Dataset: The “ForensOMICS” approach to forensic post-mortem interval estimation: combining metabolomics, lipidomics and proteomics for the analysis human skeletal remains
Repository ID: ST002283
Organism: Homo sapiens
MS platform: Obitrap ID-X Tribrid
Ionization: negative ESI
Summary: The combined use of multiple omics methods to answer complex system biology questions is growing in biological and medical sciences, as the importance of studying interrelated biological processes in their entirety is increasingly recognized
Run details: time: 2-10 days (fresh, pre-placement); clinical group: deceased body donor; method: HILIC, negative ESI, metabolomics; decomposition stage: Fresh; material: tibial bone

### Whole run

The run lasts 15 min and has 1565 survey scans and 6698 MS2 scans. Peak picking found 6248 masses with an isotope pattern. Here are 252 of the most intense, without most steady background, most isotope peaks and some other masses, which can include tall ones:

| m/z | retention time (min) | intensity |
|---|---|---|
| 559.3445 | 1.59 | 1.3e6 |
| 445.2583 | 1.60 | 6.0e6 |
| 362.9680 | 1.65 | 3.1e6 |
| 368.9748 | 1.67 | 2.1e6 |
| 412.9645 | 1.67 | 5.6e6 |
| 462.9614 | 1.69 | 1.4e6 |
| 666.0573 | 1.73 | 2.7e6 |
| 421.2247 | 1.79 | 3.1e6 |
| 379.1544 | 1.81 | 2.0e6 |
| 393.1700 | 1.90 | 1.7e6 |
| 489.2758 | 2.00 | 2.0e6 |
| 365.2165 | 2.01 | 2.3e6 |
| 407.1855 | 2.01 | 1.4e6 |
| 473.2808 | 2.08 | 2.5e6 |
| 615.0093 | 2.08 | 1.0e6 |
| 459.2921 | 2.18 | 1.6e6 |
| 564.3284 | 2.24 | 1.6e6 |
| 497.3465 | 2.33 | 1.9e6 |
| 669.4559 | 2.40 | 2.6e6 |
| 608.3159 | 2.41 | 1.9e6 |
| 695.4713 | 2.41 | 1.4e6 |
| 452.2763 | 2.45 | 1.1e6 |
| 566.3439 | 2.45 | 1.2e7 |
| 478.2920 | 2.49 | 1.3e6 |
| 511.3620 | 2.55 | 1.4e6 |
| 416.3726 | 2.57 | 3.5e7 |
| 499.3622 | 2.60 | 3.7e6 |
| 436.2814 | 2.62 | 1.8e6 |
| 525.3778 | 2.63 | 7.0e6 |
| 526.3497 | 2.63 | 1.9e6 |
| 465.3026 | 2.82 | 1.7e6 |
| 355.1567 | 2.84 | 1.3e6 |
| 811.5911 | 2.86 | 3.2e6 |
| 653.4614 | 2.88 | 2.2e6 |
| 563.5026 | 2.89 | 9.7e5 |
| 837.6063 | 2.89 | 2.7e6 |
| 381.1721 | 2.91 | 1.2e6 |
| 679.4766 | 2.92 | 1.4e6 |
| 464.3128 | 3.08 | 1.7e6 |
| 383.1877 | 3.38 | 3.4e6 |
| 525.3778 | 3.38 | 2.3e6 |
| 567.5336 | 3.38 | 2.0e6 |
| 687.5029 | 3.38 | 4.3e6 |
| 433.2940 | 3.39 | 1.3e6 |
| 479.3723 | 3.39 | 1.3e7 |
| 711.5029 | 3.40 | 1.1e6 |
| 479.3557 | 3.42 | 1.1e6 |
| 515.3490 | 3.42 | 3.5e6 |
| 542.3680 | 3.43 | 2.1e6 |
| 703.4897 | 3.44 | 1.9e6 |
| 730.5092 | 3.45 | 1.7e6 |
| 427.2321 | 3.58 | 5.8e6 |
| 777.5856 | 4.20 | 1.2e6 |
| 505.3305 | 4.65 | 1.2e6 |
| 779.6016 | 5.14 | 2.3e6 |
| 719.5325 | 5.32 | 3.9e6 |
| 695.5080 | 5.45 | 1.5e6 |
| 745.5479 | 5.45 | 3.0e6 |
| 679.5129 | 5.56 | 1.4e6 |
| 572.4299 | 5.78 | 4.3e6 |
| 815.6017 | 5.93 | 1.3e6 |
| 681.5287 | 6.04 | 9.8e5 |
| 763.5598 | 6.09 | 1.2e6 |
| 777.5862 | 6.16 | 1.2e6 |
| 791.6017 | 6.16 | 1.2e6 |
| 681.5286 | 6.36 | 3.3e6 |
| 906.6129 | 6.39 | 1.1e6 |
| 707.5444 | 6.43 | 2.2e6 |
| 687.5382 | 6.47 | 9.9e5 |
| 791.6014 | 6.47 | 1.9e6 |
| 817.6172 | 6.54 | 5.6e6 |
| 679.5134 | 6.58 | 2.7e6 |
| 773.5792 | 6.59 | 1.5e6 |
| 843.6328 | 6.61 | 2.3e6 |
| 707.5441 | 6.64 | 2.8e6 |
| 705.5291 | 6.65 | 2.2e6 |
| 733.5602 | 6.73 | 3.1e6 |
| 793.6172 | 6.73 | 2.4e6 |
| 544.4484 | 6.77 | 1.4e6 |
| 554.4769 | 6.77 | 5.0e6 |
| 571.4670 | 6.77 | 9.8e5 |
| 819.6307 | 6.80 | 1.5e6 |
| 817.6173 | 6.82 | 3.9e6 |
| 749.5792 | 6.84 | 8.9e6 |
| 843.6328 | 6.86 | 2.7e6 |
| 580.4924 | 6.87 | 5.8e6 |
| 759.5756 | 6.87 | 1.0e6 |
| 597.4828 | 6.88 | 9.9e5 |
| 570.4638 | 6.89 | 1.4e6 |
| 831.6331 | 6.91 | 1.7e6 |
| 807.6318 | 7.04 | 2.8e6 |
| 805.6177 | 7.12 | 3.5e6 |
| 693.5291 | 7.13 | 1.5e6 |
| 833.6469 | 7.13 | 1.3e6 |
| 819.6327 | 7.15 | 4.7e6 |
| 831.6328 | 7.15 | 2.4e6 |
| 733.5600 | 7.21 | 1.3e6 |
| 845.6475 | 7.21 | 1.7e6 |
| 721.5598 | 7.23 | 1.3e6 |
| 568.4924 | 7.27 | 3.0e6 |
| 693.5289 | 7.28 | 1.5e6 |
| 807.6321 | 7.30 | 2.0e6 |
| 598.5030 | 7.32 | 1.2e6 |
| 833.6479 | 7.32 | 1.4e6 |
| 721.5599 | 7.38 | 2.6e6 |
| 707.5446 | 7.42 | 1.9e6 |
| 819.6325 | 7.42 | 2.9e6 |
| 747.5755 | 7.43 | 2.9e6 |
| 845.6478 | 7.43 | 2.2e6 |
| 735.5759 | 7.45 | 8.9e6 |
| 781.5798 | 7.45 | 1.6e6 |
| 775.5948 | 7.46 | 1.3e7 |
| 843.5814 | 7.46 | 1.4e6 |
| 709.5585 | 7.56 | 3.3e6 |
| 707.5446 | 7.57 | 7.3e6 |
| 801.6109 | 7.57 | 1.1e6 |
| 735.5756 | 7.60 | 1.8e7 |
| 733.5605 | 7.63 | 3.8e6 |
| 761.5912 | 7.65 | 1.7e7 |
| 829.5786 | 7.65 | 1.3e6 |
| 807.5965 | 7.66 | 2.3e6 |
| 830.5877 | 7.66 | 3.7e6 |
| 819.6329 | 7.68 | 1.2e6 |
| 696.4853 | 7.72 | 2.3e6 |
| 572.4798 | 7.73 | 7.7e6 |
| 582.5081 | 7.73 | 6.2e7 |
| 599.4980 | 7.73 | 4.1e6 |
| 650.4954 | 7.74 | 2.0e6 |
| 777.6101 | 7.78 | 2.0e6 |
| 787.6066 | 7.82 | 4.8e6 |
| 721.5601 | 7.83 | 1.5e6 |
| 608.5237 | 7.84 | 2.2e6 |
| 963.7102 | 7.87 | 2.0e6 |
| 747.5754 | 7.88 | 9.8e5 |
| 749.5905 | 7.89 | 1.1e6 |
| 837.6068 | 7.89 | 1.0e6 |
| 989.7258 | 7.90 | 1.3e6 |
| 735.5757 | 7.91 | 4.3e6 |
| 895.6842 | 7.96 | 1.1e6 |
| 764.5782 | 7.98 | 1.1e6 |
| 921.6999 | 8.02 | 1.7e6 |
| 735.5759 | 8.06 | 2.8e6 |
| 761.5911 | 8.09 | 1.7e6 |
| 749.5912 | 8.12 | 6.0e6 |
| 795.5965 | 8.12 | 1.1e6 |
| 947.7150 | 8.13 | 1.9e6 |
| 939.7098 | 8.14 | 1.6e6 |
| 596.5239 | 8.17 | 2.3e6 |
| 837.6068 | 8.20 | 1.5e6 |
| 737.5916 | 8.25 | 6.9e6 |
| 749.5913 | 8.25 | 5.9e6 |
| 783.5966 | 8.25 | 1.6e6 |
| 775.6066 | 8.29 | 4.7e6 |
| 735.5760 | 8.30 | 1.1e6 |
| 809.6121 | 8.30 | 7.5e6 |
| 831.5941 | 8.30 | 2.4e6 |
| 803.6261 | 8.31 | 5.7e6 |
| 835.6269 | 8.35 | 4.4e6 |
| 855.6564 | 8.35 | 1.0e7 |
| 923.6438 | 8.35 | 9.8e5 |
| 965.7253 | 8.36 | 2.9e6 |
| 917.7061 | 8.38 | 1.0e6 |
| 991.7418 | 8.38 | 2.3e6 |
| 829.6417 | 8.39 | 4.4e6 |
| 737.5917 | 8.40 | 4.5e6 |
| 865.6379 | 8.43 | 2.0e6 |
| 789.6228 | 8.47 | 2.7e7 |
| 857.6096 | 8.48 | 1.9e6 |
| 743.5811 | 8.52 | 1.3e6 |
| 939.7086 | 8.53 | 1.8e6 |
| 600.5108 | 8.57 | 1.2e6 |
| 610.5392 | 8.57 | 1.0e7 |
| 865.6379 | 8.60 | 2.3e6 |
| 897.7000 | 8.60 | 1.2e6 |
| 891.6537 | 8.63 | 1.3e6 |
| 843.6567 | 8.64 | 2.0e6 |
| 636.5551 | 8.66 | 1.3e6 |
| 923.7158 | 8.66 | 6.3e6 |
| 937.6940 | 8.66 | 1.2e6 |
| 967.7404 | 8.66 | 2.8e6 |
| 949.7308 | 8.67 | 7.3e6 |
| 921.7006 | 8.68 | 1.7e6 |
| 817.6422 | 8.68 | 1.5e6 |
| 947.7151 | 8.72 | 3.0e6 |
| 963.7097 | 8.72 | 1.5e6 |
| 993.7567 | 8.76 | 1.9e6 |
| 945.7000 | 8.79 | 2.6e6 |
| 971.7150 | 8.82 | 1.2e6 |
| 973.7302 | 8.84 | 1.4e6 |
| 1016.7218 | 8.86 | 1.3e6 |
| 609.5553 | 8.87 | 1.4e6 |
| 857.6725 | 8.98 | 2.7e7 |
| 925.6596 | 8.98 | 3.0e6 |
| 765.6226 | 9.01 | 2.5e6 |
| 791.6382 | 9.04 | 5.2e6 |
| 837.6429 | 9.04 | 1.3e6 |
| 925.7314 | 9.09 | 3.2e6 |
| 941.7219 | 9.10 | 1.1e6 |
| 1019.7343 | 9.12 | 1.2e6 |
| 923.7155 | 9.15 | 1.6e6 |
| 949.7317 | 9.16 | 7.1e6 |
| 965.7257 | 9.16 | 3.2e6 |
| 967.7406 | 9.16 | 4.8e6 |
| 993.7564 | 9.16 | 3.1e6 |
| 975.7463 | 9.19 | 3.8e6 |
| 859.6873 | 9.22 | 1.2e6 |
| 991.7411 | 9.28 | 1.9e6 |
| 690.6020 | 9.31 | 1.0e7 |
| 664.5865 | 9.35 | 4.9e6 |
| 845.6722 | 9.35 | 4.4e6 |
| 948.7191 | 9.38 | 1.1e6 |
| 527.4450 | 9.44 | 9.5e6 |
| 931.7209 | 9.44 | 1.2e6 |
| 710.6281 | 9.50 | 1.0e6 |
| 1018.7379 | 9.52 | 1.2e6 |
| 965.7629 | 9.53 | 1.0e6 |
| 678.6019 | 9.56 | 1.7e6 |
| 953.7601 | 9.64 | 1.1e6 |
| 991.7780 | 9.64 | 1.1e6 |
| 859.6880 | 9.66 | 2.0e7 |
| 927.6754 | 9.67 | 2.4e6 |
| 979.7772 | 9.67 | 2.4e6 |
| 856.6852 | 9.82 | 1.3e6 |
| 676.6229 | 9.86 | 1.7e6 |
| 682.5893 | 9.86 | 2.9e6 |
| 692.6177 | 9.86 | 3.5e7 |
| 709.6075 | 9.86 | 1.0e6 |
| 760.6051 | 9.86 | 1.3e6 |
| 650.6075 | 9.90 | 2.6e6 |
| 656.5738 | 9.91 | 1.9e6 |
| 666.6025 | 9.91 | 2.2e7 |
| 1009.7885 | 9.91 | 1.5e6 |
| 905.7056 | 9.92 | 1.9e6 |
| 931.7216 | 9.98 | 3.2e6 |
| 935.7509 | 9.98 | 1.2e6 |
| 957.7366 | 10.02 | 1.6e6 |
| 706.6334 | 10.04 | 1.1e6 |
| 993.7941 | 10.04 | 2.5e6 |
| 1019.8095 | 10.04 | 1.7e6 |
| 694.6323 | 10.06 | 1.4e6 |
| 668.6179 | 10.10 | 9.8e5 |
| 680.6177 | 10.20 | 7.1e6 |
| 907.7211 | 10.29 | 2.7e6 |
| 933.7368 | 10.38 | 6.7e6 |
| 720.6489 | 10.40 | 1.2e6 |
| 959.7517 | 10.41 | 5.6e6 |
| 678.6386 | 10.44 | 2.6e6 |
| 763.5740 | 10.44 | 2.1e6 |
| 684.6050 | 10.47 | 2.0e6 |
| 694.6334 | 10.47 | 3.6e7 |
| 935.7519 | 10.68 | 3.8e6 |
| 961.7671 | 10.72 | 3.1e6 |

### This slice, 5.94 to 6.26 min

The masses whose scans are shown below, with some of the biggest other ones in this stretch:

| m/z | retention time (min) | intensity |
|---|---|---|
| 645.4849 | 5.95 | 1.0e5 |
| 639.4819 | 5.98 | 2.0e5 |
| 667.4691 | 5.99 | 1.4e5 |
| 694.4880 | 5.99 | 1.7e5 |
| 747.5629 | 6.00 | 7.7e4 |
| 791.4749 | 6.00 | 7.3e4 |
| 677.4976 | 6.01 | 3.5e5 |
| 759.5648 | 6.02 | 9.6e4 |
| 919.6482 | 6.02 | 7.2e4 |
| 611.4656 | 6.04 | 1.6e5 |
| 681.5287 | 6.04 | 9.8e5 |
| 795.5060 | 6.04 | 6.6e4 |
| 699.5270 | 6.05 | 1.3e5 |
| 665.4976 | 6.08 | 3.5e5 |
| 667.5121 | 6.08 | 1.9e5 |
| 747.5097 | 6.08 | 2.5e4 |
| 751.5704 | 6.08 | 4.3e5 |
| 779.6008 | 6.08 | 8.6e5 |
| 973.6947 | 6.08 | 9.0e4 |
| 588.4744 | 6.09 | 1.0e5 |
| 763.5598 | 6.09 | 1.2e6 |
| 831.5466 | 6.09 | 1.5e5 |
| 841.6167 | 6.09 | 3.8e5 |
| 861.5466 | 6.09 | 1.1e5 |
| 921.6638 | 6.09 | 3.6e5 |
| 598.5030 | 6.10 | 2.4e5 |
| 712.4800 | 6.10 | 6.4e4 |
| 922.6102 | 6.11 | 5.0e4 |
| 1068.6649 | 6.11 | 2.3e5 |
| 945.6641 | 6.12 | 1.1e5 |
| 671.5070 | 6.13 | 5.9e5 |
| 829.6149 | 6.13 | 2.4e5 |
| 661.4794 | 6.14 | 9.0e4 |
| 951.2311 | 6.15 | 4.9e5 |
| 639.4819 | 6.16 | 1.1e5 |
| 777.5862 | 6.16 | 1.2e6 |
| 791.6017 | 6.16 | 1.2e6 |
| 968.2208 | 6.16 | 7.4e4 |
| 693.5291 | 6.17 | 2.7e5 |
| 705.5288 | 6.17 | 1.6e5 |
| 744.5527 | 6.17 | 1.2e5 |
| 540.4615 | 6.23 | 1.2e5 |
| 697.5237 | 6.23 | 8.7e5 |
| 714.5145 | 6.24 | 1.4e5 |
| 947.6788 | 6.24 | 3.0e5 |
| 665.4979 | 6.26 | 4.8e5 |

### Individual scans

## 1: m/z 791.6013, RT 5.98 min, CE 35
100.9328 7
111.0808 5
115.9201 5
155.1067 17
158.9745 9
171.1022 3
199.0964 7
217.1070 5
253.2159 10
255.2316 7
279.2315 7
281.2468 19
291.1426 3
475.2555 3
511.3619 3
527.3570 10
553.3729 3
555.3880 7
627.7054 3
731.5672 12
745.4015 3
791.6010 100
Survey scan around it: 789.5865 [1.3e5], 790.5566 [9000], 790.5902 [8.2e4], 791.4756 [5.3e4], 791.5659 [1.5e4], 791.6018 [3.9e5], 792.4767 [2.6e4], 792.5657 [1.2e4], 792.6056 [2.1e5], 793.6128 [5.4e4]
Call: Best ion formula, uncertain: C47H83O9-.
Assigned peaks: 111.0808 = C7H11O- | 155.1067 = C9H15O2- | 171.1022 = C9H15O3- | 199.0964 = C10H15O4- | 217.1070 = C10H17O5- | 253.2159 = C16H29O2- | 255.2316 = C16H31O2- | 279.2315 = C18H31O2- | 281.2468 = C18H33O2- | 291.1426 = C13H23O7- | 511.3619 = C29H51O7- | 527.3570 = C29H51O8- | 553.3729 = C31H53O8- | 555.3880 = C31H55O8- | 791.6010 = C47H83O9- (precursor)

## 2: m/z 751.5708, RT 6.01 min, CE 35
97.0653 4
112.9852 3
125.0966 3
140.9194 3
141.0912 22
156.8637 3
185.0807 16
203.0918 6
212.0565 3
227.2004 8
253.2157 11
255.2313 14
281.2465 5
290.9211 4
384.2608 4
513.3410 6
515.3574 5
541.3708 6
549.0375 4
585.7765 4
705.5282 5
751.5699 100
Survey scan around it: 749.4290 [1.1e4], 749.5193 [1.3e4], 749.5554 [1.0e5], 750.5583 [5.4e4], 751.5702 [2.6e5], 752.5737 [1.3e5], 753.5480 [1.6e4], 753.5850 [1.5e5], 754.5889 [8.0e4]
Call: Best ion formula, uncertain: C44H79O9-.
Assigned peaks: 97.0653 = C6H9O- | 125.0966 = C8H13O- | 141.0912 = C8H13O2- | 185.0807 = C9H13O4- | 203.0918 = C9H15O5- | 227.2004 = C14H27O2- | 253.2157 = C16H29O2- | 255.2313 = C16H31O2- | 281.2465 = C18H33O2- | 513.3410 = C28H49O8- | 515.3574 = C28H51O8- | 541.3708 = C30H53O8- | 705.5282 = C42H73O8- (loss of C2H6O) | 751.5699 = C44H79O9- (precursor)

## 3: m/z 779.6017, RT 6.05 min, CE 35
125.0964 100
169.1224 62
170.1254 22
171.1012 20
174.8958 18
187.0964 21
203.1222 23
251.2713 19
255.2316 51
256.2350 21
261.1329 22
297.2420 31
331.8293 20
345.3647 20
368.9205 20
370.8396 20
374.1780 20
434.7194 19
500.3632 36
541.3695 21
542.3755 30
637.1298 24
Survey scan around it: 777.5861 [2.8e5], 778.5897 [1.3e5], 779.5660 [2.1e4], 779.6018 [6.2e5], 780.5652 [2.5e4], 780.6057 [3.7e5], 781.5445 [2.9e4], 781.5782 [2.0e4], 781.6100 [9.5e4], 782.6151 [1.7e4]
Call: Composition C46H83O9-; not identified further. A better scan would help confirm this.

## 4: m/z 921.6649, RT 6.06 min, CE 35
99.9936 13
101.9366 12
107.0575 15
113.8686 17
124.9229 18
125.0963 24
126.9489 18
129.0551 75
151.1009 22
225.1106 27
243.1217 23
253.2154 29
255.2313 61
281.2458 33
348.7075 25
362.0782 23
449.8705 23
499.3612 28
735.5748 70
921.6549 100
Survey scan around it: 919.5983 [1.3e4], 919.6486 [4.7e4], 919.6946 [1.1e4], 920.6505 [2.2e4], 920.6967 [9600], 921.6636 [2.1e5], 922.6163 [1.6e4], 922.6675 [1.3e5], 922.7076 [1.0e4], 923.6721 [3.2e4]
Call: Not annotated.

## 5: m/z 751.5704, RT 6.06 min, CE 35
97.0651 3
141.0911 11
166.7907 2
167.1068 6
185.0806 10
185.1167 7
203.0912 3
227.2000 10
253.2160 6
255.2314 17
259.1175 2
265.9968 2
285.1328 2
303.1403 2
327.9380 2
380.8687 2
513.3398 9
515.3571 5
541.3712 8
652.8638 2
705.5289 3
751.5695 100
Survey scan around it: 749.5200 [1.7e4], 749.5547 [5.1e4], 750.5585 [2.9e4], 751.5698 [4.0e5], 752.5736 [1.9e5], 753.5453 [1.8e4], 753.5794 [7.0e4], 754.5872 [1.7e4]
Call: Best ion formula, uncertain: C44H79O9-.
Assigned peaks: 97.0651 = C6H9O- | 141.0911 = C8H13O2- | 167.1068 = C10H15O2- | 185.0806 = C9H13O4- | 185.1167 = C10H17O3- | 203.0912 = C9H15O5- | 227.2000 = C14H27O2- | 253.2160 = C16H29O2- | 255.2314 = C16H31O2- | 259.1175 = C12H19O6- | 285.1328 = C14H21O6- | 513.3398 = C28H49O8- | 515.3571 = C28H51O8- | 541.3712 = C30H53O8- | 705.5289 = C42H73O8- (loss of C2H6O) | 751.5695 = C44H79O9- (precursor)

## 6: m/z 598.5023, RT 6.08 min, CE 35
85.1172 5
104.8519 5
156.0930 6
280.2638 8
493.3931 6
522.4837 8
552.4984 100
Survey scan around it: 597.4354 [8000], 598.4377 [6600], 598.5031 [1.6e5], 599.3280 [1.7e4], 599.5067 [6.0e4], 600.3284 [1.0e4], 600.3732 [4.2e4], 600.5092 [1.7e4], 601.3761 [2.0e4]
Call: Composition C35H68NO6-; not identified further.
Assigned peaks: 280.2638 = C18H34NO- | 552.4984 = C34H66NO4- (loss of CH2O2)

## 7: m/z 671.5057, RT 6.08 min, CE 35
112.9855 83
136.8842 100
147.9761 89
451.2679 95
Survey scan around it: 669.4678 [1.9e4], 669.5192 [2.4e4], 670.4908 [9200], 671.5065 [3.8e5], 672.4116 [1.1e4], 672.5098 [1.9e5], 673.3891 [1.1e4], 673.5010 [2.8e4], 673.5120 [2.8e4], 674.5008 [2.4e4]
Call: Reads as inorganic or metal-containing ion.

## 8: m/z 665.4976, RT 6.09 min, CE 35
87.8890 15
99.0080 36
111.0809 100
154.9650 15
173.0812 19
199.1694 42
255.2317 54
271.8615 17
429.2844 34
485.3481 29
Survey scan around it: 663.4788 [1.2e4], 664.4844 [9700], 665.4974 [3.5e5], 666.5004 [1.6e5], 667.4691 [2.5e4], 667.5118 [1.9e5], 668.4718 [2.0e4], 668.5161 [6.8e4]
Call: Best ion formula, uncertain: C39H69O8-.
Assigned peaks: 99.0080 = C4H3O3- | 111.0809 = C7H11O- | 173.0812 = C8H13O4- | 199.1694 = C12H23O2- | 255.2317 = C16H31O2- | 429.2844 = C23H41O7-

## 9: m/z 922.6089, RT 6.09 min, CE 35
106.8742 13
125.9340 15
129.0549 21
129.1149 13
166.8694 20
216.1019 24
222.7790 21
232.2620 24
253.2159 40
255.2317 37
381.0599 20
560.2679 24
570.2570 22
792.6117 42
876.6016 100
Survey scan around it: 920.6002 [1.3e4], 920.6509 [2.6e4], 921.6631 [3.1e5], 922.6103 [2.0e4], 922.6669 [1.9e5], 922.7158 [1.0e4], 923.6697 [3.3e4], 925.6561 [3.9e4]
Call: Mass differences fit CH2O2 to 876.6016. The spectrum may be mixed.

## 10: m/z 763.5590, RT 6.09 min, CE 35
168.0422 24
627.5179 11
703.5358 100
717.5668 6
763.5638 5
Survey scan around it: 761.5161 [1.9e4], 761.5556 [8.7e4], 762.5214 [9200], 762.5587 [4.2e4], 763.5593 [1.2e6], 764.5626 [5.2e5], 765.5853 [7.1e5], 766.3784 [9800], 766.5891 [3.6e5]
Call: Likely the lipid SM 34:1;O3 (C39H79N2O7P, [M+HCOO]-). A better scan would help confirm this.
Assigned peaks: 168.0422 = C4H11NO4P- | 703.5358 = C38H76N2O7P- (loss of C2H4O2) | 763.5638 = C40H80N2O9P- (precursor)

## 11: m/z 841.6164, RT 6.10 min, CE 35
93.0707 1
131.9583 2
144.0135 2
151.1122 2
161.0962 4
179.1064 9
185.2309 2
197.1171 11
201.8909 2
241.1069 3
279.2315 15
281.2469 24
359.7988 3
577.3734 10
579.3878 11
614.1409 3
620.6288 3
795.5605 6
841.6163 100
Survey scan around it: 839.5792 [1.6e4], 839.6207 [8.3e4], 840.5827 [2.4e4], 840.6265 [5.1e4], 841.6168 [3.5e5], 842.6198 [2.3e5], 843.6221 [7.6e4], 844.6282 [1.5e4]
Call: Unassigned.

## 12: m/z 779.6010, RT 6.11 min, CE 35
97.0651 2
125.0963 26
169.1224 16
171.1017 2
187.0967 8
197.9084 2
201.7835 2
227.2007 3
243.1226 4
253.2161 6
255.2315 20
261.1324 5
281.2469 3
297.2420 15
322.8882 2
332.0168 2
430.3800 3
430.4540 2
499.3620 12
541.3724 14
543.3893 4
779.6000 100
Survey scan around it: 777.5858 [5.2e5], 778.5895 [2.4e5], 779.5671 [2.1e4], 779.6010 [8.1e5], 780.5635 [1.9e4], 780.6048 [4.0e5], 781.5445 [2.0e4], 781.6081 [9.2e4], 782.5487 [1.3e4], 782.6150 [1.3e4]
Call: C46H83O9-; most likely C46H84O9 as [M-H]-. No structure assigned.
Assigned peaks: 97.0651 = C6H9O- | 125.0963 = C8H13O- | 169.1224 = C10H17O2- | 171.1017 = C9H15O3- | 187.0967 = C9H15O4- | 227.2007 = C14H27O2- | 243.1226 = C12H19O5- | 253.2161 = C16H29O2- | 255.2315 = C16H31O2- | 261.1324 = C12H21O6- | 281.2469 = C18H33O2- | 297.2420 = C18H33O3- | 430.3800 = C29H50O2-• | 499.3620 = C28H51O7- | 541.3724 = C30H53O8- | 779.6000 = C46H83O9- (precursor)

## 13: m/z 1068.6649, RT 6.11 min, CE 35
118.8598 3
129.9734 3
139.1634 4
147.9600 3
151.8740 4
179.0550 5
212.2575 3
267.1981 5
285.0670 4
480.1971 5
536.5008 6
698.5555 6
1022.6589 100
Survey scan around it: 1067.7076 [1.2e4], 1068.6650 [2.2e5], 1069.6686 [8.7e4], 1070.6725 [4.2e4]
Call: Composition C53H98NO20-; not identified further. Likely class: Sphingolipids.
Assigned peaks: 179.0550 = C6H11O6- | 698.5555 = C40H76NO8- | 1022.6589 = C52H96NO18- (loss of CH2O2)

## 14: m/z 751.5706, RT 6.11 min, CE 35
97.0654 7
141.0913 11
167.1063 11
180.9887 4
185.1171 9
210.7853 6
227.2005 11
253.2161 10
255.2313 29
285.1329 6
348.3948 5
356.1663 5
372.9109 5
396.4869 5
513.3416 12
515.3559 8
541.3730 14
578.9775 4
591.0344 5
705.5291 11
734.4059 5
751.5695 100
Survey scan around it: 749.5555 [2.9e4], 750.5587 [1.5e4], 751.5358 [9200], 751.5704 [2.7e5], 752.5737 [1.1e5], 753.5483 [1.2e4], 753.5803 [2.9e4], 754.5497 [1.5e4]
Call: Formula only (level 4): ion C44H79O9-; adduct uncertain.
Assigned peaks: 97.0654 = C6H9O- | 141.0913 = C8H13O2- | 167.1063 = C10H15O2- | 185.1171 = C10H17O3- | 227.2005 = C14H27O2- | 253.2161 = C16H29O2- | 255.2313 = C16H31O2- | 285.1329 = C14H21O6- | 513.3416 = C28H49O8- | 515.3559 = C28H51O8- | 541.3730 = C30H53O8- | 705.5291 = C42H73O8- (loss of C2H6O) | 751.5695 = C44H79O9- (precursor)

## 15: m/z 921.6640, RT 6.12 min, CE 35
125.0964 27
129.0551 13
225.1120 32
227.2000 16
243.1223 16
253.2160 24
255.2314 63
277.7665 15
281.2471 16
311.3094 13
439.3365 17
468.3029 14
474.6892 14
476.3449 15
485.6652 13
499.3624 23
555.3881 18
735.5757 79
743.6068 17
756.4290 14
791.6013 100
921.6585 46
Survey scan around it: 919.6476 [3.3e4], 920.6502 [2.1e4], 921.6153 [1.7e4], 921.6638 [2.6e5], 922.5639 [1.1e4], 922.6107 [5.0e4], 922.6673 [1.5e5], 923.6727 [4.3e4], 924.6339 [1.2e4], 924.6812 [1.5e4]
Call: No confident match or formula.

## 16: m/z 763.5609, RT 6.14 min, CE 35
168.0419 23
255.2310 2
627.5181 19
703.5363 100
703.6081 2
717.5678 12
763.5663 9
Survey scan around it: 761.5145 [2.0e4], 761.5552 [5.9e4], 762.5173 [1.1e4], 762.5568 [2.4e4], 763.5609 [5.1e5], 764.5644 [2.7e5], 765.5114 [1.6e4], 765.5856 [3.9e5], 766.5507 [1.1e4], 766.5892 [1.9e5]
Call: Tentatively the lipid SM 34:1;O3 (C39H79N2O7P, [M+HCOO]-). A better scan would help confirm this.
Assigned peaks: 168.0419 = C4H11NO4P- | 703.5363 = C38H76N2O7P- (loss of C2H4O2)

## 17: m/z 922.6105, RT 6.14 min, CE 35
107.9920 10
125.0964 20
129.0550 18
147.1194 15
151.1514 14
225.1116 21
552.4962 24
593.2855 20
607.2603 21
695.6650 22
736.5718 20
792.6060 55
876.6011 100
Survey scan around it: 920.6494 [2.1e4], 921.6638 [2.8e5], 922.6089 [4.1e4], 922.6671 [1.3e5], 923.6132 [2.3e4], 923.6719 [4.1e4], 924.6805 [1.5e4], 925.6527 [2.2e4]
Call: Unassigned. The spectrum may be mixed.

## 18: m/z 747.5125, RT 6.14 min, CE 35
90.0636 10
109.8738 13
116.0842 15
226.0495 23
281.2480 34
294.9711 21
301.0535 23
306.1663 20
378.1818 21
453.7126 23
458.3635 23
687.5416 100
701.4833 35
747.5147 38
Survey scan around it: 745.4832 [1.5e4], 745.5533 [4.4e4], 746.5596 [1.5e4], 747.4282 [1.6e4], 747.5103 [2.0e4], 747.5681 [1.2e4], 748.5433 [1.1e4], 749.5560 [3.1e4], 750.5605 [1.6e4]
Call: Composition C40H76O10P-; not identified further. A better scan would help confirm this. The spectrum may be mixed.

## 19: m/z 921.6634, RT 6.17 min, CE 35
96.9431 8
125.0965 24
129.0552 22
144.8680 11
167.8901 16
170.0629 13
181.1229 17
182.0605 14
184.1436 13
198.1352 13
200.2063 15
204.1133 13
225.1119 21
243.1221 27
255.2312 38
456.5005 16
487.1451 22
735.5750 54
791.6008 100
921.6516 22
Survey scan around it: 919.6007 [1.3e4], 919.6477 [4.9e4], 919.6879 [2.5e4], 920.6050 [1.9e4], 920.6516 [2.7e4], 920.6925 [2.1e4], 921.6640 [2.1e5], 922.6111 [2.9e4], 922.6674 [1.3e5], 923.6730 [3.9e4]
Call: No confident match or formula.

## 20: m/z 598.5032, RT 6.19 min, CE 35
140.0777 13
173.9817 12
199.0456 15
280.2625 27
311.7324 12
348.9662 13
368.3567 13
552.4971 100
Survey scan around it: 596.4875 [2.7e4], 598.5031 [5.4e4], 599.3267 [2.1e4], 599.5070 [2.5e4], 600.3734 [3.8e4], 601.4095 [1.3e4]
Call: Composition C35H68NO6-; not identified further.
Assigned peaks: 280.2625 = C18H34NO- | 552.4971 = C34H66NO4- (loss of CH2O2)

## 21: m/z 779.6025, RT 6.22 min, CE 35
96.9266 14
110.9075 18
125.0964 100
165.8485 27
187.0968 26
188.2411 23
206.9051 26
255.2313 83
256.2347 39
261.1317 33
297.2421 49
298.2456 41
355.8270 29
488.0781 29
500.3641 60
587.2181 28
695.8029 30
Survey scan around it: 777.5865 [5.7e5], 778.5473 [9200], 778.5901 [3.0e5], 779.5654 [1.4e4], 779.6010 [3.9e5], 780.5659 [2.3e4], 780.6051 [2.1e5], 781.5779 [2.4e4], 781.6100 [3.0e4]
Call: Composition C46H83O9-; not identified further. A better scan would help confirm this. Some main peaks are unassigned, so the spectrum may be mixed.

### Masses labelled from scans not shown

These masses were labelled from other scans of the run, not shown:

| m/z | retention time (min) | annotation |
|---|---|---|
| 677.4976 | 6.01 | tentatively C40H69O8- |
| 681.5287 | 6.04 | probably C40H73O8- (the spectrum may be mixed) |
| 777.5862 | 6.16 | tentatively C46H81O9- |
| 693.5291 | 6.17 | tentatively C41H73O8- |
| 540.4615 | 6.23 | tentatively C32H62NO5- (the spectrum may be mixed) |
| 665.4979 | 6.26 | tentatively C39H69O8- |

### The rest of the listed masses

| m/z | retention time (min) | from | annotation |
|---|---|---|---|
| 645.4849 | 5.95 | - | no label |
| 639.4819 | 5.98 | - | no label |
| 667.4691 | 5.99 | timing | probably [M+Cl]- of the molecule that gives 677.4976 (tentatively C39H68O6) |
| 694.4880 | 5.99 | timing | probably [M+NO3]- of the molecule that gives 677.4976 (tentatively C39H68O6) |
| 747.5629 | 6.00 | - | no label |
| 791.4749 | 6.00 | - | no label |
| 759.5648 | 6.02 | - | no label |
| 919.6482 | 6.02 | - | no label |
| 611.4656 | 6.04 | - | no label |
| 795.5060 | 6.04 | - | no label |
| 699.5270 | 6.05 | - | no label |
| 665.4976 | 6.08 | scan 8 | tentatively C39H69O8- |
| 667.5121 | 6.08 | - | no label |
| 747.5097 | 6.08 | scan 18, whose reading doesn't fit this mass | no label |
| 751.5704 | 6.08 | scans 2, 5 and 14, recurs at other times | tentatively C44H79O9- (perhaps background, or a peak's tail) |
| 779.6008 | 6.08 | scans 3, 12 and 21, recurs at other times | probably C46H84O9 [M-H]- (perhaps background, or a peak's tail) |
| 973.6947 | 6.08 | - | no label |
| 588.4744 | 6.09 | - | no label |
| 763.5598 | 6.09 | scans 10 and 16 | likely SM 34:1;O3, C39H79N2O7P [M+HCOO]- |
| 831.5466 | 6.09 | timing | probably [M+HCOO+HCOONa]- of the molecule that gives 763.5598 (likely SM 34:1;O3) |
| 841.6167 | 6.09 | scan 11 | no label |
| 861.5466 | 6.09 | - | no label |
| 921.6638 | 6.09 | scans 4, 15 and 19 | no label |
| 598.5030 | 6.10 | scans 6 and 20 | C35H68NO6- |
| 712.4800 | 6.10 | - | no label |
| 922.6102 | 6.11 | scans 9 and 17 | no label |
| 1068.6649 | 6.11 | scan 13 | C53H98NO20- |
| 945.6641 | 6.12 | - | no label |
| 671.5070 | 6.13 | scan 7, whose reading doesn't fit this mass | no label |
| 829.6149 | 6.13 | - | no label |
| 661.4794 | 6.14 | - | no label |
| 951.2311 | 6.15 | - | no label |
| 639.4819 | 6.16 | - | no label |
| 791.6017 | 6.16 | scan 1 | tentatively C47H83O9- |
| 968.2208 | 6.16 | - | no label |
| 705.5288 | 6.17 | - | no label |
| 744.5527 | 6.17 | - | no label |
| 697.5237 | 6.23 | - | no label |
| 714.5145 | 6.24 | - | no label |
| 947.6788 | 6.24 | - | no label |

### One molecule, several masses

- At 6.01 min, 3 masses probably come from one molecule, C39H68O6: 677.4976 [M+HCOO]-, 667.4691 [M+Cl]- and 694.4880 [M+NO3]-.
- At 6.09 min, 2 masses probably come from one molecule, likely SM 34:1;O3 (C39H79N2O7P): 763.5598 [M+HCOO]- and 831.5466 [M+HCOO+HCOONa]-.